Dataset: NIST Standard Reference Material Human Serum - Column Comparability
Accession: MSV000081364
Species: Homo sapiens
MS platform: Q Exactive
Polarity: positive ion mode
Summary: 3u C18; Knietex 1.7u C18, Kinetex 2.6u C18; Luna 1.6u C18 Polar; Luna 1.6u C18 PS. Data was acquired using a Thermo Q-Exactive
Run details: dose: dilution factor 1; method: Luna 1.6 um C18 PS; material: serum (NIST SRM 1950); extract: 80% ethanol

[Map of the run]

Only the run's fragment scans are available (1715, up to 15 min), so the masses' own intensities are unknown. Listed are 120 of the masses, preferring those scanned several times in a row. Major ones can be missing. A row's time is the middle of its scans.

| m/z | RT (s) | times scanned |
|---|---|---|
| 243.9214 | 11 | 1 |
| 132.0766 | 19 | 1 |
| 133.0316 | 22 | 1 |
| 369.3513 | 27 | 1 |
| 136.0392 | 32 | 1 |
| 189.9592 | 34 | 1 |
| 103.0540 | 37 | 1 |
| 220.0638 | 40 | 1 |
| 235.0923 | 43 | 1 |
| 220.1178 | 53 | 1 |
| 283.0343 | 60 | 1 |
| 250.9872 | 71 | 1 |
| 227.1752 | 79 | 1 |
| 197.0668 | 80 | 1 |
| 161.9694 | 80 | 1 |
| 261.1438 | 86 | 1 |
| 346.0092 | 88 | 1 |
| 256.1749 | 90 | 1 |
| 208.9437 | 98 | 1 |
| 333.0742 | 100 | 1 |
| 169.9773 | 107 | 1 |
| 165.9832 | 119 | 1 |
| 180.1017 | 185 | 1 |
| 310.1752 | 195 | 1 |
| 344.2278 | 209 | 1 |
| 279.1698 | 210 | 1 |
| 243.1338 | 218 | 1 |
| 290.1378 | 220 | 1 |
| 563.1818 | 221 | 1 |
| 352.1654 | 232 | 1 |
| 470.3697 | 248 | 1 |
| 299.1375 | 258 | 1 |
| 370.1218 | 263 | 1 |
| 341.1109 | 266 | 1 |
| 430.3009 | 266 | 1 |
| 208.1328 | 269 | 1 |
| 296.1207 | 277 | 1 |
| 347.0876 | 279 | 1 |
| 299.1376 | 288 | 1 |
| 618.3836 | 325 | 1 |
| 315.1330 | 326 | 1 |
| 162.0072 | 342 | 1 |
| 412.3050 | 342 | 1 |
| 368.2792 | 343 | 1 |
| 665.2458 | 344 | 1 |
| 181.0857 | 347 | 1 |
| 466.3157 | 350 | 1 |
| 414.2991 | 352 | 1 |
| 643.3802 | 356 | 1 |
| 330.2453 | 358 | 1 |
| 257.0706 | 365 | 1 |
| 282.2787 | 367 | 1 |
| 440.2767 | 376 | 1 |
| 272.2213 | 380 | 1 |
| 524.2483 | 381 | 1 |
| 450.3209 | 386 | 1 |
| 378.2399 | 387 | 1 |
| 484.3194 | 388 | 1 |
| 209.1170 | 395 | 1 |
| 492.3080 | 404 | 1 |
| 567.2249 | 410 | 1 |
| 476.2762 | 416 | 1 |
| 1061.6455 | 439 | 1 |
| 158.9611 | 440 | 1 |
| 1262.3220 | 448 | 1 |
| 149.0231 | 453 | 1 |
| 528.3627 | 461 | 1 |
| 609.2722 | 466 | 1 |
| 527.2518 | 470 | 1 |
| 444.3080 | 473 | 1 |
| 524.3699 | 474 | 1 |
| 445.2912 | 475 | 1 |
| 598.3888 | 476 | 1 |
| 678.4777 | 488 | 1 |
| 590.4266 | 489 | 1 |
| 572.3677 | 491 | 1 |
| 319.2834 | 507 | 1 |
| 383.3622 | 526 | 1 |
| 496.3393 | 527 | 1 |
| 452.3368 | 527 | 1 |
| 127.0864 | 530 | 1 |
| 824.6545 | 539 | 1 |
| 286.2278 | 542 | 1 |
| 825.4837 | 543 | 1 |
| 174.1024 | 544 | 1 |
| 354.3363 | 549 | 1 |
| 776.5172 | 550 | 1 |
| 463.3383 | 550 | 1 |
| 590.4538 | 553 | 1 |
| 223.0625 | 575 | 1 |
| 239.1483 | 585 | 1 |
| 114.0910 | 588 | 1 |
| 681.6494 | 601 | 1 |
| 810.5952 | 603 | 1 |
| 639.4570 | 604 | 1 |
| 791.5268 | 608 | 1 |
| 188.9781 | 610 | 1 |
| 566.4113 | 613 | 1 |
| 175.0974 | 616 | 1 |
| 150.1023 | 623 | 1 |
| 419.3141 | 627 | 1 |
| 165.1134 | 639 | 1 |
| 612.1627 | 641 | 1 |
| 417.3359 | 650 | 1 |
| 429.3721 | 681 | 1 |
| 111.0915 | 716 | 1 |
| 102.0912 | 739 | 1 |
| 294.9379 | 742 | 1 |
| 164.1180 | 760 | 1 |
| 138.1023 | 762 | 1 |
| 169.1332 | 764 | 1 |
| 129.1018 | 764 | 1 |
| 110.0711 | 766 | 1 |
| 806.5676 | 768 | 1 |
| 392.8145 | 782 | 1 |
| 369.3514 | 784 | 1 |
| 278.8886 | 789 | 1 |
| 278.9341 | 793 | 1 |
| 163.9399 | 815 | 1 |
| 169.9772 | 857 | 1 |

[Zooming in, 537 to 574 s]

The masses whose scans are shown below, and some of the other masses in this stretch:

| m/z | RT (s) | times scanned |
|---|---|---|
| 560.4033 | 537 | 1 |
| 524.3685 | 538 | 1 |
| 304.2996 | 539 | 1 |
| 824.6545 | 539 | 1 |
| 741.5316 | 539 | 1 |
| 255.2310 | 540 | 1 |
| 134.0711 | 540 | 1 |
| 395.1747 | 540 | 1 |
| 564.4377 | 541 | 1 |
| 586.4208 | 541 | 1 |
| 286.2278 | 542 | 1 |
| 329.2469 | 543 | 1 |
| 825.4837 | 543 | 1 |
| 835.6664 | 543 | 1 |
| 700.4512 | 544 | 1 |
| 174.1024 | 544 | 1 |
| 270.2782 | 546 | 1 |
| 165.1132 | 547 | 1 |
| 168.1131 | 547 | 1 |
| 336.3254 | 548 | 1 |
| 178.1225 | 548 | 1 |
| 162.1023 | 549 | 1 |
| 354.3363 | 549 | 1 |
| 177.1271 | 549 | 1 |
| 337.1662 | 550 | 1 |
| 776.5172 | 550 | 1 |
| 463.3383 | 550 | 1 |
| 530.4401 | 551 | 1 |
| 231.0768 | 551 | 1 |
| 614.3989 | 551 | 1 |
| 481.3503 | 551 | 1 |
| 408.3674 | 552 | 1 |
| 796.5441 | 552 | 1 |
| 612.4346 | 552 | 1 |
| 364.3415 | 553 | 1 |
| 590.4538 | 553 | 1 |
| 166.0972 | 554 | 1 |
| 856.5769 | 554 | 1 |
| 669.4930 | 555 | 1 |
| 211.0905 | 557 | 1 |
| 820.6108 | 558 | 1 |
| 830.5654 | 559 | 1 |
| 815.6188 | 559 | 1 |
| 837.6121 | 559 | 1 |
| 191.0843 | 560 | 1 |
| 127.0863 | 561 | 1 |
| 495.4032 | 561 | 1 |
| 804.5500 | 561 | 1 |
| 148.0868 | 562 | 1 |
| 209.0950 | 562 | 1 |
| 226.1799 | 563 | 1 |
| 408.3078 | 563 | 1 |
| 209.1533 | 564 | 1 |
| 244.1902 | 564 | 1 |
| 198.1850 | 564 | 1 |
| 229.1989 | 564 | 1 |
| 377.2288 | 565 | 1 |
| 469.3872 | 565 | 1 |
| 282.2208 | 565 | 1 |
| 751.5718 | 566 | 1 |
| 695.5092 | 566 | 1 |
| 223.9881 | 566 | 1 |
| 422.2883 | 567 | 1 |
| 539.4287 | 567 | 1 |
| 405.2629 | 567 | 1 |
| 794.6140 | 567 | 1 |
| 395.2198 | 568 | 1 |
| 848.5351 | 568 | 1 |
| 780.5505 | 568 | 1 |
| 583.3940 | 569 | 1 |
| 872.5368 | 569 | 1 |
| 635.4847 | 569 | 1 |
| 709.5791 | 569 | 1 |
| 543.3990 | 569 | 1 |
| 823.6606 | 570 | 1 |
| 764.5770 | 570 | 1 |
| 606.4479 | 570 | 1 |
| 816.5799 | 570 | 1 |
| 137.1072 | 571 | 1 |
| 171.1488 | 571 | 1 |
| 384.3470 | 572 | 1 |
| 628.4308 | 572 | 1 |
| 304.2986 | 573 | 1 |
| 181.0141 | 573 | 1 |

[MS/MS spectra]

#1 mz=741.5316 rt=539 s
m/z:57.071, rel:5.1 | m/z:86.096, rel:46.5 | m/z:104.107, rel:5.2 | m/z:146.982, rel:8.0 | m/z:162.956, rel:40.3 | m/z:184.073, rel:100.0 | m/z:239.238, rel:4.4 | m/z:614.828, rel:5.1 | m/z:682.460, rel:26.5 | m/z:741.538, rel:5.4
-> Neutral losses: C3H9N to 682.460. Fragments with one fitting formula: 104.107 C5H14NO+, 86.096 C5H12N+.

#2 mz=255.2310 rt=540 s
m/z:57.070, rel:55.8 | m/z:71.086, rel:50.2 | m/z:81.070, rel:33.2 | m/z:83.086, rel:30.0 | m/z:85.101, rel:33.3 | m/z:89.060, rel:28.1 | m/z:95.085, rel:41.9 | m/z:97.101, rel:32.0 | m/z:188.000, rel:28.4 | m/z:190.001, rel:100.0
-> Fragments with one fitting formula: 97.101 C7H13+, 95.085 C7H11+, 89.060 C4H9O2+, 85.101 C6H13+, 83.086 C6H11+, 81.070 C6H9+, 71.086 C5H11+, 57.070 C4H9+.

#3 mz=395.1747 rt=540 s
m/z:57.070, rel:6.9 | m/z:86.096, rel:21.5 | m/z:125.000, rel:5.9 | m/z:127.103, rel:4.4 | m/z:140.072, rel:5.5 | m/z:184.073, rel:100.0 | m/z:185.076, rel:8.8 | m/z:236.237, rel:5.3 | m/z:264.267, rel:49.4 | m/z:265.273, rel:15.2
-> Fragments with one fitting formula: 86.096 C5H12N+, 57.070 C4H9+.

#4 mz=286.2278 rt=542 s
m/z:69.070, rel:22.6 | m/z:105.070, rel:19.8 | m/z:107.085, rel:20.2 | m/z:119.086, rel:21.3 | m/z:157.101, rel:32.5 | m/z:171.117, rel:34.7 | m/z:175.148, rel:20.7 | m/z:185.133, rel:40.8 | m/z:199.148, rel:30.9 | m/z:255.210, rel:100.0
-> Fragments with one fitting formula: 171.117 C13H15+, 157.101 C12H13+, 119.086 C9H11+, 107.085 C8H11+, 105.070 C8H9+, 69.070 C5H9+.

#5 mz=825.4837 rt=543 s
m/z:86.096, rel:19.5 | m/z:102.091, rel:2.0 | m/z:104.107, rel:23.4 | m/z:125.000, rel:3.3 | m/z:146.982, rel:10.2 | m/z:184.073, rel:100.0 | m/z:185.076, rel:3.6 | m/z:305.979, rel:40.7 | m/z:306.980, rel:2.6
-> Fragments with one fitting formula: 104.107 C5H14NO+, 86.096 C5H12N+.

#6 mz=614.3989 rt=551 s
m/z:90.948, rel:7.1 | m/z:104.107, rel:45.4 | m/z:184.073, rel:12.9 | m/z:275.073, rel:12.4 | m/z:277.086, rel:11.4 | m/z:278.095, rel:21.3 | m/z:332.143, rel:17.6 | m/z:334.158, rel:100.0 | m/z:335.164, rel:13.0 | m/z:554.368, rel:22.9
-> Fragments with one fitting formula: 104.107 C5H14NO+.

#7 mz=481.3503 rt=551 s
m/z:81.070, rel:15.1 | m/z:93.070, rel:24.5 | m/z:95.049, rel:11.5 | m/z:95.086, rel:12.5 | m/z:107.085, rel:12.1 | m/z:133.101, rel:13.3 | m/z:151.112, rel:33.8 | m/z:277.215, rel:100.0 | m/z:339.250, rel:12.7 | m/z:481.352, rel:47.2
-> Fragments with one fitting formula: 151.112 C10H15O+, 133.101 C10H13+, 107.085 C8H11+, 95.086 C7H11+, 95.049 C6H7O+, 93.070 C7H9+, 81.070 C6H9+. Tentative formulas, best first: C28H49O6+, score 0.31.

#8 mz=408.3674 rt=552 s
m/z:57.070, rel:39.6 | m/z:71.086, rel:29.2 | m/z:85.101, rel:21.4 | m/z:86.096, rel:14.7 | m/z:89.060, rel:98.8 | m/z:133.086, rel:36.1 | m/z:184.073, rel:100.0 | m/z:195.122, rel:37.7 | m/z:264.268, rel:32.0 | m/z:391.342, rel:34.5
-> Neutral losses: NH3 to 391.342. Fragments with one fitting formula: 133.086 C6H13O3+, 89.060 C4H9O2+, 86.096 C5H12N+, 85.101 C6H13+, 71.086 C5H11+, 57.070 C4H9+.

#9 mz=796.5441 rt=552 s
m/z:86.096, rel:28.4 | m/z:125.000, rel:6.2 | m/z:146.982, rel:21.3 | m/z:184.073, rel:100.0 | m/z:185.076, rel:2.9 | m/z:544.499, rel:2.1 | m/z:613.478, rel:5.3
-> Likely formula C44H78NO9P ([M+H]+, ion C44H79NO9P+). Estimated probability 0.78. Class: Glycerophospholipids.
Fragment ions:
  86.096: C5H12N+
  125.000: C2H6O4P+
  184.073: C5H15NO4P+
  613.478: C32H70O8P+ (C12H9NO lost)

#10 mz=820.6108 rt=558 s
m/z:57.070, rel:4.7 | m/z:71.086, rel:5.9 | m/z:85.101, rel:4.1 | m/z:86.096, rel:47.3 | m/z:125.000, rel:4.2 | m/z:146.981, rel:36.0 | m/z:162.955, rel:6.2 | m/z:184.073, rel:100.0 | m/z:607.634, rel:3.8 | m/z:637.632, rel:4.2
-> Fragments with one fitting formula: 86.096 C5H12N+, 71.086 C5H11+.

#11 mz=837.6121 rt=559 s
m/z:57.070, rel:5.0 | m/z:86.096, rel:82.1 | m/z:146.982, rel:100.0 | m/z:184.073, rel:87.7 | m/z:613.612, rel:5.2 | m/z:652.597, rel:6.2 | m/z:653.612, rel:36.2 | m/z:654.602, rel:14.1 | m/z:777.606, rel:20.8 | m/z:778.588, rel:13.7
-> Ion formula probably C47H86N2O8P+. Estimated probability 0.75.
Fragment ions:
  57.070: C4H9+
  86.096: C5H12N+
  184.073: C5H15NO4P+
  613.612: C39H81O4+
  654.602: C40H80NO5+ (C7H6NO3P lost)
  778.588: C46H83O7P+•

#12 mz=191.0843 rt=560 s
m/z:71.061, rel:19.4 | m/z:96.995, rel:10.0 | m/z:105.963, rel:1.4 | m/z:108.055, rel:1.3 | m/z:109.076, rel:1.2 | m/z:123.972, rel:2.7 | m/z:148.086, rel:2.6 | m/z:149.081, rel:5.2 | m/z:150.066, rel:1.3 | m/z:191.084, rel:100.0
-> Fragments with one fitting formula: 71.061 C3H7N2+.

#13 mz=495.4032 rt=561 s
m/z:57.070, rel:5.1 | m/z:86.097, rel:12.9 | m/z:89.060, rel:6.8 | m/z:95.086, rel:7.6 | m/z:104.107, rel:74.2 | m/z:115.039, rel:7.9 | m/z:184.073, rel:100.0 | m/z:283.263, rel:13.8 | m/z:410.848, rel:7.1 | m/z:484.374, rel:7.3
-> Fragments with one fitting formula: 115.039 C5H7O3+, 104.107 C5H14NO+, 95.086 C7H11+, 89.060 C4H9O2+, 86.097 C5H12N+, 57.070 C4H9+.

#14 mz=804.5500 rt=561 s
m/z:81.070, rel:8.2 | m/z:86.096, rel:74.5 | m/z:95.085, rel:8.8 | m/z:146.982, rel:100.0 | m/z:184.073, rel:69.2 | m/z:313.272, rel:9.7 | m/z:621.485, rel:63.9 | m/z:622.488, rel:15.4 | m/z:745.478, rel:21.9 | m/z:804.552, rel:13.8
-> Likely formula C44H80NO8P ([M+Na]+, ion C44H80NNaO8P+). Estimated probability 0.75. Class: Glycerophospholipids.
Fragment ions:
  81.070: C6H9+
  86.096: C5H12N+
  95.085: C7H11+
  146.982: C2H5NaO4P+
  313.272: C19H37O3+
  745.478: C41H71NaO8P+ (C3H9N lost)
  804.552: C44H80NNaO8P+ precursor

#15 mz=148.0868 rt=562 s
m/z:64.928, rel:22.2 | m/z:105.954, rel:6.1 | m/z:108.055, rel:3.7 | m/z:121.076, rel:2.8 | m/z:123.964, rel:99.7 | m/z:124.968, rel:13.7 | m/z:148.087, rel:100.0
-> Ion formula probably C8H10N3+. This scan alone may not settle the call. Some main peaks are unassigned, so the spectrum may be mixed.

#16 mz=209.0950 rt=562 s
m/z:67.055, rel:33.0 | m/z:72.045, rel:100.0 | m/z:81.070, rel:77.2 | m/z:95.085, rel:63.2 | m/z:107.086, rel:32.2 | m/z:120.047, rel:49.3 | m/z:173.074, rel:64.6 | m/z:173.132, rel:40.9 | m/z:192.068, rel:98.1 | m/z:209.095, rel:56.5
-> Ion formula probably C15H13O+. This spectrum alone may not be enough to confirm it.

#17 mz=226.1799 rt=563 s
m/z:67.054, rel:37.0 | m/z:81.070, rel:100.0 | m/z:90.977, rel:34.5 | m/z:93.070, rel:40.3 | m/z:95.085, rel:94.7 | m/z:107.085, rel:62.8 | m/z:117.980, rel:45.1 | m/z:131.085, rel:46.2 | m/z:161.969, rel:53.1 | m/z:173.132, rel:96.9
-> Composition C13H24NO2+; not identified further. Estimated probability 1.00.
Fragment ions:
  67.054: C5H7+ (C8H17NO2 lost)
  81.070: C6H9+ (C7H15NO2 lost)
  93.070: C7H9+ (C6H15NO2 lost)
  95.085: C7H11+ (C6H13NO2 lost)
  107.085: C8H11+ (C5H13NO2 lost)
  131.085: C10H11+
  173.132: C13H17+ (2 H2O + NH3 lost)

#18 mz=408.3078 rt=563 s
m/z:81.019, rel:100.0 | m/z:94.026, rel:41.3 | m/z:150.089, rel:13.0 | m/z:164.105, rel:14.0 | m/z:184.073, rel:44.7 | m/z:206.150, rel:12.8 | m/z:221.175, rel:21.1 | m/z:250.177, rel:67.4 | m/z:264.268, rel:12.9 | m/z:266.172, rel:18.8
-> Not annotated.

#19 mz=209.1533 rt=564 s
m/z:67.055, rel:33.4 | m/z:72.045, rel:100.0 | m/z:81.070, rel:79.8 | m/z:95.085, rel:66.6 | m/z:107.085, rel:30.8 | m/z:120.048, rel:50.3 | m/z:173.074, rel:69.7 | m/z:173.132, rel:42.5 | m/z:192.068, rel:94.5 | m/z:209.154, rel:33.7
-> Composition C13H21O2+; not identified further.

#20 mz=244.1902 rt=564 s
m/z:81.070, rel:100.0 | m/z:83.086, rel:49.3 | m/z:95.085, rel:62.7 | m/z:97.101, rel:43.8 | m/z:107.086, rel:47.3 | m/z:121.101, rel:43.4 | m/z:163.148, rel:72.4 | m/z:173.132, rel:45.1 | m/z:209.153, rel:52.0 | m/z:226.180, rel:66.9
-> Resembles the [M+H]+ spectrum of Brassylic acid (O=C(O)CCCCCCCCCCCC(=O)O, m/z 245.1747); the precursor differs by +HN -O. Likely C13H25NO3, observed as [M+H]+. Reads as O replaced by NH (such as acid to amide). The formula is firmer than the structure.
Fragment ions:
  81.070: C6H9+ (C7H17NO3 lost)
  83.086: C6H11+ (C7H15NO3 lost)
  95.085: C7H11+ (C6H15NO3 lost)
  97.101: C7H13+ (C6H13NO3 lost)
  107.086: C8H11+
  121.101: C9H13+
  163.148: C12H19+
  173.132: C13H17+
  209.153: C13H21O2+ (H2O + NH3 lost)
  226.180: C13H24NO2+ (H2O lost)

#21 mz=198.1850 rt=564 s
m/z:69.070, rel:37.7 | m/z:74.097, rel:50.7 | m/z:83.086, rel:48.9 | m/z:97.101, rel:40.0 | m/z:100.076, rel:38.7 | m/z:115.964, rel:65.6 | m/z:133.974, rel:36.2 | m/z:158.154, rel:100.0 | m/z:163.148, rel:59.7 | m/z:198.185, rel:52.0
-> Composition C12H24NO+; not identified further. Possibly formed in the source. Estimated probability 1.00.
Fragment ions:
  69.070: C5H9+ (C7H15NO lost)
  74.097: C4H12N+ (C8H12O lost)
  83.086: C6H11+ (C6H13NO lost)
  97.101: C7H13+ (C5H11NO lost)
  100.076: C5H10NO+ (C7H14 lost)
  158.154: C9H20NO+ (C3H4 lost)
  163.148: C12H19+ (H2O + NH3 lost)
  198.185: C12H24NO+ precursor

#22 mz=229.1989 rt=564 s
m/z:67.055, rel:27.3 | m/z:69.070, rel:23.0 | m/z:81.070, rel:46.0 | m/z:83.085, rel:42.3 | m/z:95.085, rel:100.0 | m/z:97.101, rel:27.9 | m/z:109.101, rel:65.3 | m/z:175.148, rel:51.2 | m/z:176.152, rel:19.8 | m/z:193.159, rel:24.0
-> Composition C13H26NO2+; not identified further. Estimated probability 0.98. Class: Fatty Acyls. The selected precursor is its M+1 isotope peak.

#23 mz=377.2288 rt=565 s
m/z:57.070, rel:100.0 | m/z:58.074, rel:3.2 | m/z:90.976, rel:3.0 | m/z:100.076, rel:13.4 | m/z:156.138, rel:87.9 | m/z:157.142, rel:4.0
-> Fragments with one fitting formula: 156.138 C9H18NO+, 100.076 C5H10NO+, 57.070 C4H9+. Tentative formulas, best first: C17H33N2O7+, score 0.12.

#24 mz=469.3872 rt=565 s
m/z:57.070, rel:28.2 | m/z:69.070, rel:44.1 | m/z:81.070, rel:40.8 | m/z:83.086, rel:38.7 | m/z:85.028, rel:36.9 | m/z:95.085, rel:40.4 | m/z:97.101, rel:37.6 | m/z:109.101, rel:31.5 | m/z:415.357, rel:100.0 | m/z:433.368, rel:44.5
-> Neutral losses: 3 H2O to 415.357. Tentative formulas, best first: C28H53O5+, score 0.87. The first would be C28H52O5 as [M+H]+. Assuming C28H53O5+: fragments: 433.368 C28H49O3+, 415.357 C28H47O2+, 109.101 C8H13+, 97.101 C7H13+, 95.085 C7H11+, 85.028 C4H5O2+, 83.086 C6H11+, 81.070 C6H9+, 69.070 C5H9+, 57.070 C4H9+.

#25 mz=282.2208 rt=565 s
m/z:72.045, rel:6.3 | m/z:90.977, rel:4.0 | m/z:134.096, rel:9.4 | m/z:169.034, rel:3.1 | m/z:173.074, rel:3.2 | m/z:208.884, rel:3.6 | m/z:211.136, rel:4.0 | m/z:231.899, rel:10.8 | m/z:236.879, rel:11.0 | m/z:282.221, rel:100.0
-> Ion formula probably C20H28N+. This scan alone may not settle the call.

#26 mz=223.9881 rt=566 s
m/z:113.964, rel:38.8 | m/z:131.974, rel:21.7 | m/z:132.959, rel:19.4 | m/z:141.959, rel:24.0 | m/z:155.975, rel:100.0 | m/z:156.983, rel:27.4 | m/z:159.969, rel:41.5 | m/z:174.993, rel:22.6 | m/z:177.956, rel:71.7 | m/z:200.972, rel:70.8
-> Reads as inorganic or metal-containing ion. Estimated probability 0.80.

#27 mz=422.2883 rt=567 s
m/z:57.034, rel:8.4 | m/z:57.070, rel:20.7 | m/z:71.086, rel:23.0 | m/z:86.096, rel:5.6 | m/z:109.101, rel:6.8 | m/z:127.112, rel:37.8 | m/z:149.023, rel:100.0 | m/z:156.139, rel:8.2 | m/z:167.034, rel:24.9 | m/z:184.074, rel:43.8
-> Tentative formulas, best first: C24H40NO5+, score 0.54. Assuming C24H40NO5+: fragments: 167.034 C8H7O4+, 156.139 C9H18NO+, 149.023 C8H5O3+, 127.112 C8H15O+, 109.101 C8H13+, 86.096 C5H12N+, 71.086 C5H11+, 57.070 C4H9+, 57.034 C3H5O+.

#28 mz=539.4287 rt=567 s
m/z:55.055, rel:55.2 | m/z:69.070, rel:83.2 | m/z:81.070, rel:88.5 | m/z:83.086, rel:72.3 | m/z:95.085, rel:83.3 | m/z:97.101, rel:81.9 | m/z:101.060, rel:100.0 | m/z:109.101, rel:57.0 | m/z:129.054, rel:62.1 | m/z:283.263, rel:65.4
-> Level 4: C32H58O6 | [M+H]+.
Fragment ions:
  55.055: C4H7+
  69.070: C5H9+
  81.070: C6H9+
  83.086: C6H11+
  95.085: C7H11+
  97.101: C7H13+
  101.060: C5H9O2+
  109.101: C8H13+
  129.054: C6H9O3+
  283.263: C18H35O2+

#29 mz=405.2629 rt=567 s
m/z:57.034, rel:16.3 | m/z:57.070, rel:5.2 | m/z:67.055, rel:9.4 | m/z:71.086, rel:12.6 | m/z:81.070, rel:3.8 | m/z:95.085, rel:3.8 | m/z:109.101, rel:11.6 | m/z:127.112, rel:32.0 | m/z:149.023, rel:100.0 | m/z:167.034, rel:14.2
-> Likely formula C24H36O5 ([M+H]+, ion C24H37O5+). Estimated probability 0.70. Class: Benzene and substituted derivatives.
Fragment ions:
  57.034: C3H5O+
  57.070: C4H9+
  67.055: C5H7+
  71.086: C5H11+
  109.101: C8H13+
  127.112: C8H15O+
  149.023: C8H5O3+
  167.034: C8H7O4+

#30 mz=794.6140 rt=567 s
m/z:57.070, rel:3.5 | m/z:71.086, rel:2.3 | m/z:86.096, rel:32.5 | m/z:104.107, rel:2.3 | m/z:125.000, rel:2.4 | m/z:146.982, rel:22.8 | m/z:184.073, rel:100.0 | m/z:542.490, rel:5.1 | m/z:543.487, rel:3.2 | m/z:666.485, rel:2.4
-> Ion formula probably C43H86N3NaO6P+. This ion alone may not settle the call. Estimated probability 0.67.
Fragment ions:
  86.096: C5H12N+
  146.982: C2H5NaO4P+

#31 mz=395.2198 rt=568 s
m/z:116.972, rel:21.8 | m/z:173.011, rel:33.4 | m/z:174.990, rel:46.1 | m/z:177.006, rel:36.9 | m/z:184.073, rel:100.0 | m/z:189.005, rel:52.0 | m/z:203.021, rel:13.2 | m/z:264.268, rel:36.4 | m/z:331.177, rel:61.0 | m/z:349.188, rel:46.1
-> Unknown.

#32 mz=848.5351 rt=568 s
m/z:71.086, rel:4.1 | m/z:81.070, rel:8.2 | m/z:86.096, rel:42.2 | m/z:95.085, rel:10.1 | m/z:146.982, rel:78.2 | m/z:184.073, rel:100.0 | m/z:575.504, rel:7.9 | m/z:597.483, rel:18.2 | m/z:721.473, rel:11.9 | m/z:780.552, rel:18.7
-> Fragments with one fitting formula: 95.085 C7H11+, 86.096 C5H12N+, 81.070 C6H9+.

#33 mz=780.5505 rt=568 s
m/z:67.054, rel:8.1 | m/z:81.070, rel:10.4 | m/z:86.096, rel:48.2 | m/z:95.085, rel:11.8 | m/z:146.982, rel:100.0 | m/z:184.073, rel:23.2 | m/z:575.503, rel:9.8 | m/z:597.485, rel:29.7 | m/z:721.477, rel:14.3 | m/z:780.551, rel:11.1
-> Composition C42H80NNaO8P+; not identified further. Estimated probability 0.99. Class: Glycerophospholipids.
Fragment ions:
  67.054: C5H7+
  81.070: C6H9+
  86.096: C5H12N+
  95.085: C7H11+
  146.982: C2H5NaO4P+
  721.477: C39H71NaO8P+ (C3H9N lost)
  780.551: C42H80NNaO8P+ precursor

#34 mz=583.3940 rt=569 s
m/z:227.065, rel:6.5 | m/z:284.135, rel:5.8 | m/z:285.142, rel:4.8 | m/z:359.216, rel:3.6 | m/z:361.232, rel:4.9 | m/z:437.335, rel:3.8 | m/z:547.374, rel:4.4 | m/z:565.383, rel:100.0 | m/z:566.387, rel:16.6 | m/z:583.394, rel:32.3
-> Comes out with scan 28, and the two masses fit one molecule, C32H58O6, as [M+H]+ there and [M+2Na-H]+ here. Going by this scan only: Neutral losses: H2O to 565.383.

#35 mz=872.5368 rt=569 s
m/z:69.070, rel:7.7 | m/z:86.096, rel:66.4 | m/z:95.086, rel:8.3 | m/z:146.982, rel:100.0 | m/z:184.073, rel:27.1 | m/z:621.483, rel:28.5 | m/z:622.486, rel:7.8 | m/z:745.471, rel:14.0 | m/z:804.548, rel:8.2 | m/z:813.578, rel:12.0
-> Fragments with one fitting formula: 95.086 C7H11+, 86.096 C5H12N+, 69.070 C5H9+.

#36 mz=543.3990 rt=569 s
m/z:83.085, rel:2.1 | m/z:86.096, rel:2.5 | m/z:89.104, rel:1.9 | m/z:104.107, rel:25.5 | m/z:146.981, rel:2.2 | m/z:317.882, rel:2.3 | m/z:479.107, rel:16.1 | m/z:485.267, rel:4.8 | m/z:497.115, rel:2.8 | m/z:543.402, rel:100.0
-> Fragments with one fitting formula: 104.107 C5H14NO+, 86.096 C5H12N+, 83.085 C6H11+.

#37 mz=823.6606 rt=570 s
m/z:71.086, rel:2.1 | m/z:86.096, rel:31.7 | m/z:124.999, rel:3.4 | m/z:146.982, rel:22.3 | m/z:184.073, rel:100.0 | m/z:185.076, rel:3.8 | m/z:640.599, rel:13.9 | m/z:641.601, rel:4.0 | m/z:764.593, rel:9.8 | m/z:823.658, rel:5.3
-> Ion formula probably C46H93N2NaO6P+. Estimated probability 0.58.
Fragment ions:
  86.096: C5H12N+
  146.982: C2H5NaO4P+
  640.599: C41H79NNaO2+ (C5H14NO4P lost)
  764.593: C43H84NNaO6P+ (C3H9N lost)
  823.658: C46H93N2NaO6P+ precursor

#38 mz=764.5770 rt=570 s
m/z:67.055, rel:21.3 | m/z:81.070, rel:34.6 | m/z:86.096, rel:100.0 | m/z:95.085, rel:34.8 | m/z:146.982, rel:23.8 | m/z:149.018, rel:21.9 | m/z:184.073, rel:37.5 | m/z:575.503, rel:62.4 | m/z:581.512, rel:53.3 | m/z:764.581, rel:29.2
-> Fragments with one fitting formula: 95.085 C7H11+, 86.096 C5H12N+, 81.070 C6H9+, 67.055 C5H7+.

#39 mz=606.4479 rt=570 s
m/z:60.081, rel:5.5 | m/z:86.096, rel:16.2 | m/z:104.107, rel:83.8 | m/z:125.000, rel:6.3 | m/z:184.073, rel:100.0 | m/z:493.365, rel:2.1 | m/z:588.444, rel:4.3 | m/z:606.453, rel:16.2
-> [M+H]+ of LPC 24:1, C32H64NO7P (rule-based lipid annotation).
Fragment ions:
  60.081: C3H10N+
  86.096: C5H12N+
  104.107: C5H14NO+
  125.000: C2H6O4P+
  184.073: C5H15NO4P+
  606.453: C32H65NO7P+ precursor

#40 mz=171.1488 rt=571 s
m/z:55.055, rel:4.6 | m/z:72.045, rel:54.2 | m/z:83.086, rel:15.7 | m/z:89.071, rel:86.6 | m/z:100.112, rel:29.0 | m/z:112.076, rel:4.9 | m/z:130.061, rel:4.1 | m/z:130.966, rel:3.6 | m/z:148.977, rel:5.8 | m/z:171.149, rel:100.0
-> Likely formula C9H18N2O ([M+H]+, ion C9H19N2O+). Estimated probability 0.89.
Fragment ions:
  55.055: C4H7+ (C5H12N2O lost)
  72.045: C3H6NO+ (C6H13N lost)
  83.086: C6H11+ (C3H8N2O lost)
  89.071: C3H9N2O+ (C6H10 lost)
  100.112: C6H14N+ (C3H5NO lost)
  112.076: C6H10NO+ (C3H9N lost)
  171.149: C9H19N2O+ precursor
Possible structures for C9H18N2O [M+H]+ (probability):
  3-Cyclohexyl-1,1-dimethylurea, CN(C)C(=O)NC1CCCCC1 28%
  none of these 72%

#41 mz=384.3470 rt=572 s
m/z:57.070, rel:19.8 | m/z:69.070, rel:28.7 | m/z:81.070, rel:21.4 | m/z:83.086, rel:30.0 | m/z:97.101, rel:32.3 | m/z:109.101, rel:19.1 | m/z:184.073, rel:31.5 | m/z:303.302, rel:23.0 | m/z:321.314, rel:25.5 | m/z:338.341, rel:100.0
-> Neutral losses: CH2O2 to 338.341. Fragments with one fitting formula: 109.101 C8H13+, 97.101 C7H13+, 83.086 C6H11+, 81.070 C6H9+, 69.070 C5H9+, 57.070 C4H9+.

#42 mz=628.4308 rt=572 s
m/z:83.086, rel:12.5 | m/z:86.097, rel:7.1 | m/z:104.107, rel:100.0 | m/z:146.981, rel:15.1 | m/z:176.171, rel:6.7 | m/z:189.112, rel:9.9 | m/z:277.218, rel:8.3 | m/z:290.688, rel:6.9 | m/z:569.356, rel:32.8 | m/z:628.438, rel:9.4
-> Elutes with scan 39, and together they fit one molecule, C32H64NO7P, as [M+H]+ there and [M+Na]+ here. Likely the lipid LPC 24:1 (C32H64NO7P, [M+Na]+). Estimated probability 0.89.
Fragment ions:
  83.086: C6H11+
  86.097: C5H12N+
  104.107: C5H14NO+
  146.981: C2H5NaO4P+
  189.112: C9H17O4+
  569.356: C29H55NaO7P+ (C3H9N lost)
  628.438: C32H64NNaO7P+ precursor

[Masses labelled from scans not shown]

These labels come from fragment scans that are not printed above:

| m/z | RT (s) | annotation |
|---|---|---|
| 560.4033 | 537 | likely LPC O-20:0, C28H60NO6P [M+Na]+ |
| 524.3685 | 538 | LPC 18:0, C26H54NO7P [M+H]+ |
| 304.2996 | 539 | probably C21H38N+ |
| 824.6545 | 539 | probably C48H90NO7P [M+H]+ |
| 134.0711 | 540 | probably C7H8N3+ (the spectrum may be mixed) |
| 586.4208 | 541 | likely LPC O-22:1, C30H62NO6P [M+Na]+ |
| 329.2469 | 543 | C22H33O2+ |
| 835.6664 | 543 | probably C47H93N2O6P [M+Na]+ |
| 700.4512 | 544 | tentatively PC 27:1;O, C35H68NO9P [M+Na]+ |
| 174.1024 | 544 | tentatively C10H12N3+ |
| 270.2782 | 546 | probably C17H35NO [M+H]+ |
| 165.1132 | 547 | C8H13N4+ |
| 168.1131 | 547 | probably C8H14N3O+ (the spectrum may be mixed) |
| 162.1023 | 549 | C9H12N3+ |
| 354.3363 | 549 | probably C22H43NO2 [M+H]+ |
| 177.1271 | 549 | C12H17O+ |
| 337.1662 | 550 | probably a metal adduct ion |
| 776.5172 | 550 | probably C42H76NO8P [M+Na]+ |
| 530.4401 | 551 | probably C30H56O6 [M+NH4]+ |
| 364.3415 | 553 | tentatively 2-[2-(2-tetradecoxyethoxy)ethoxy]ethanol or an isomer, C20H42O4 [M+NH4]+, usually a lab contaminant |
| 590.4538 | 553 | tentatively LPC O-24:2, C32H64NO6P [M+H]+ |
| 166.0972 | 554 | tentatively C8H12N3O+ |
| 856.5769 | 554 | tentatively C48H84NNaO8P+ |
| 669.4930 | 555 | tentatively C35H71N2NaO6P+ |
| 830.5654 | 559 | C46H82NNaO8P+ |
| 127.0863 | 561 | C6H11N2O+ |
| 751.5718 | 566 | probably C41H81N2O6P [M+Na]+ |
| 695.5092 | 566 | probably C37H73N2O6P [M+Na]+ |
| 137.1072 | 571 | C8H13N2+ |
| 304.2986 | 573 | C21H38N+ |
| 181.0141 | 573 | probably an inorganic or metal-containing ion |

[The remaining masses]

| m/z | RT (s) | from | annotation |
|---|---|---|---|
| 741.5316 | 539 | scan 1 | unassigned |
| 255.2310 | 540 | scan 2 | unassigned |
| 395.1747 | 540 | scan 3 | unassigned |
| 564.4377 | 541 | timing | probably [M+H]+ of the molecule that gives 586.4208 (likely LPC O-22:1) |
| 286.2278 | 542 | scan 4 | unassigned |
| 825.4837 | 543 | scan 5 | unassigned |
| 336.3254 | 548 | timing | probably [M+H-H2O]+ of the molecule that gives 354.3363 (C22H43NO2) |
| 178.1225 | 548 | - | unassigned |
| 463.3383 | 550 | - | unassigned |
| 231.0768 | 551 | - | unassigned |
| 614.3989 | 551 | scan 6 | unassigned |
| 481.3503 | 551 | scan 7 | unassigned |
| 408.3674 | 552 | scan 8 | unassigned |
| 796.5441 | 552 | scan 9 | probably C44H78NO9P [M+H]+ |
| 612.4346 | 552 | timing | probably [M+Na]+ of the molecule that gives 590.4538 (tentatively LPC O-24:2) |
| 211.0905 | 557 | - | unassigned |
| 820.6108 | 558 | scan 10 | unassigned |
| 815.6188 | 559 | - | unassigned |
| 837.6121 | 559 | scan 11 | tentatively C47H86N2O8P+ |
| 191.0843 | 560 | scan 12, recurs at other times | unassigned (perhaps background, or a peak's tail) |
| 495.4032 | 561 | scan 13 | unassigned |
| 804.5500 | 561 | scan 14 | probably C44H80NO8P [M+Na]+ |
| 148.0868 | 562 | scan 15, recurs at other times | tentatively C8H10N3+ (the spectrum may be mixed) (perhaps background, or a peak's tail) |
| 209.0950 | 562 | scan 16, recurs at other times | tentatively C15H13O+ (perhaps background, or a peak's tail) |
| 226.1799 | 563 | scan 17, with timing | probably [M+H-H2O]+ of the molecule that gives 244.1902 (C13H25NO3) |
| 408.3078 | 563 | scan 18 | unassigned |
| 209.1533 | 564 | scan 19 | probably C13H21O2+ |
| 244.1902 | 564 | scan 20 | probably C13H25NO3 [M+H]+ |
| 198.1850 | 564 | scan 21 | C12H24NO+ |
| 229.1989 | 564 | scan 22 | perhaps an isotope peak of C13H26NO2+ |
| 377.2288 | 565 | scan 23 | unassigned |
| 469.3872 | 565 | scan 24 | unassigned |
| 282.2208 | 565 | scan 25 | tentatively C20H28N+ |
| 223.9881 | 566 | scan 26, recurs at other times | probably an inorganic or metal-containing ion (perhaps background, or a peak's tail) |
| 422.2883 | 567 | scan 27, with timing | probably [M+NH4]+ of the molecule that gives 405.2629 (C24H36O5) |
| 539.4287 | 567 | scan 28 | probably C32H58O6 [M+H]+ |
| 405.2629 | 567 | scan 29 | probably C24H36O5 [M+H]+ |
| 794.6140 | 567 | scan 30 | tentatively C43H86N3NaO6P+ |
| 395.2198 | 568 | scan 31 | unassigned |
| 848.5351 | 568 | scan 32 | unassigned |
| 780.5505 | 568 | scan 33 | C42H80NNaO8P+ |
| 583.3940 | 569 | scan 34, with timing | probably [M+2Na-H]+ of the molecule that gives 539.4287 (C32H58O6) |
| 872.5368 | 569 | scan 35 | unassigned |
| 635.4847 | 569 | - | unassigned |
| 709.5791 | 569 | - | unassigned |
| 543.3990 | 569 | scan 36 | unassigned |
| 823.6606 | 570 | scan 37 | tentatively C46H93N2NaO6P+ |
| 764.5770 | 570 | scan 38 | unassigned |
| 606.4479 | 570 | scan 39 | LPC 24:1, C32H64NO7P [M+H]+ |
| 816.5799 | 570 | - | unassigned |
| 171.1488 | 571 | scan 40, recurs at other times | probably C9H18N2O [M+H]+ (perhaps background, or a peak's tail) |
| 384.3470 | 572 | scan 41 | unassigned |
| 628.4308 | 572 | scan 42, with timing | probably [M+Na]+ of the molecule that gives 606.4479 (LPC 24:1) |

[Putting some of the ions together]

- At 541 s, 2 masses probably come from one molecule, likely LPC O-22:1 (C30H62NO6P): 586.4208 [M+Na]+ and 564.4377 [M+H]+.
- At 549 s, 2 masses probably come from one molecule, C22H43NO2: 354.3363 [M+H]+ and 336.3254 [M+H-H2O]+.
- At 553 s, 2 masses probably come from one molecule, tentatively LPC O-24:2 (C32H64NO6P): 590.4538 [M+H]+ and 612.4346 [M+Na]+.
- At 564 s, 2 masses probably come from one molecule, C13H25NO3: 244.1902 [M+H]+ and 226.1799 [M+H-H2O]+.
- At 567 s, 2 masses probably come from one molecule, C32H58O6: 539.4287 [M+H]+ and 583.3940 [M+2Na-H]+.
- At 567 s, 2 masses probably come from one molecule, C24H36O5: 405.2629 [M+H]+ and 422.2883 [M+NH4]+.
- At 570 s, 2 masses probably come from one molecule, LPC 24:1 (C32H64NO7P): 606.4479 [M+H]+ and 628.4308 [M+Na]+.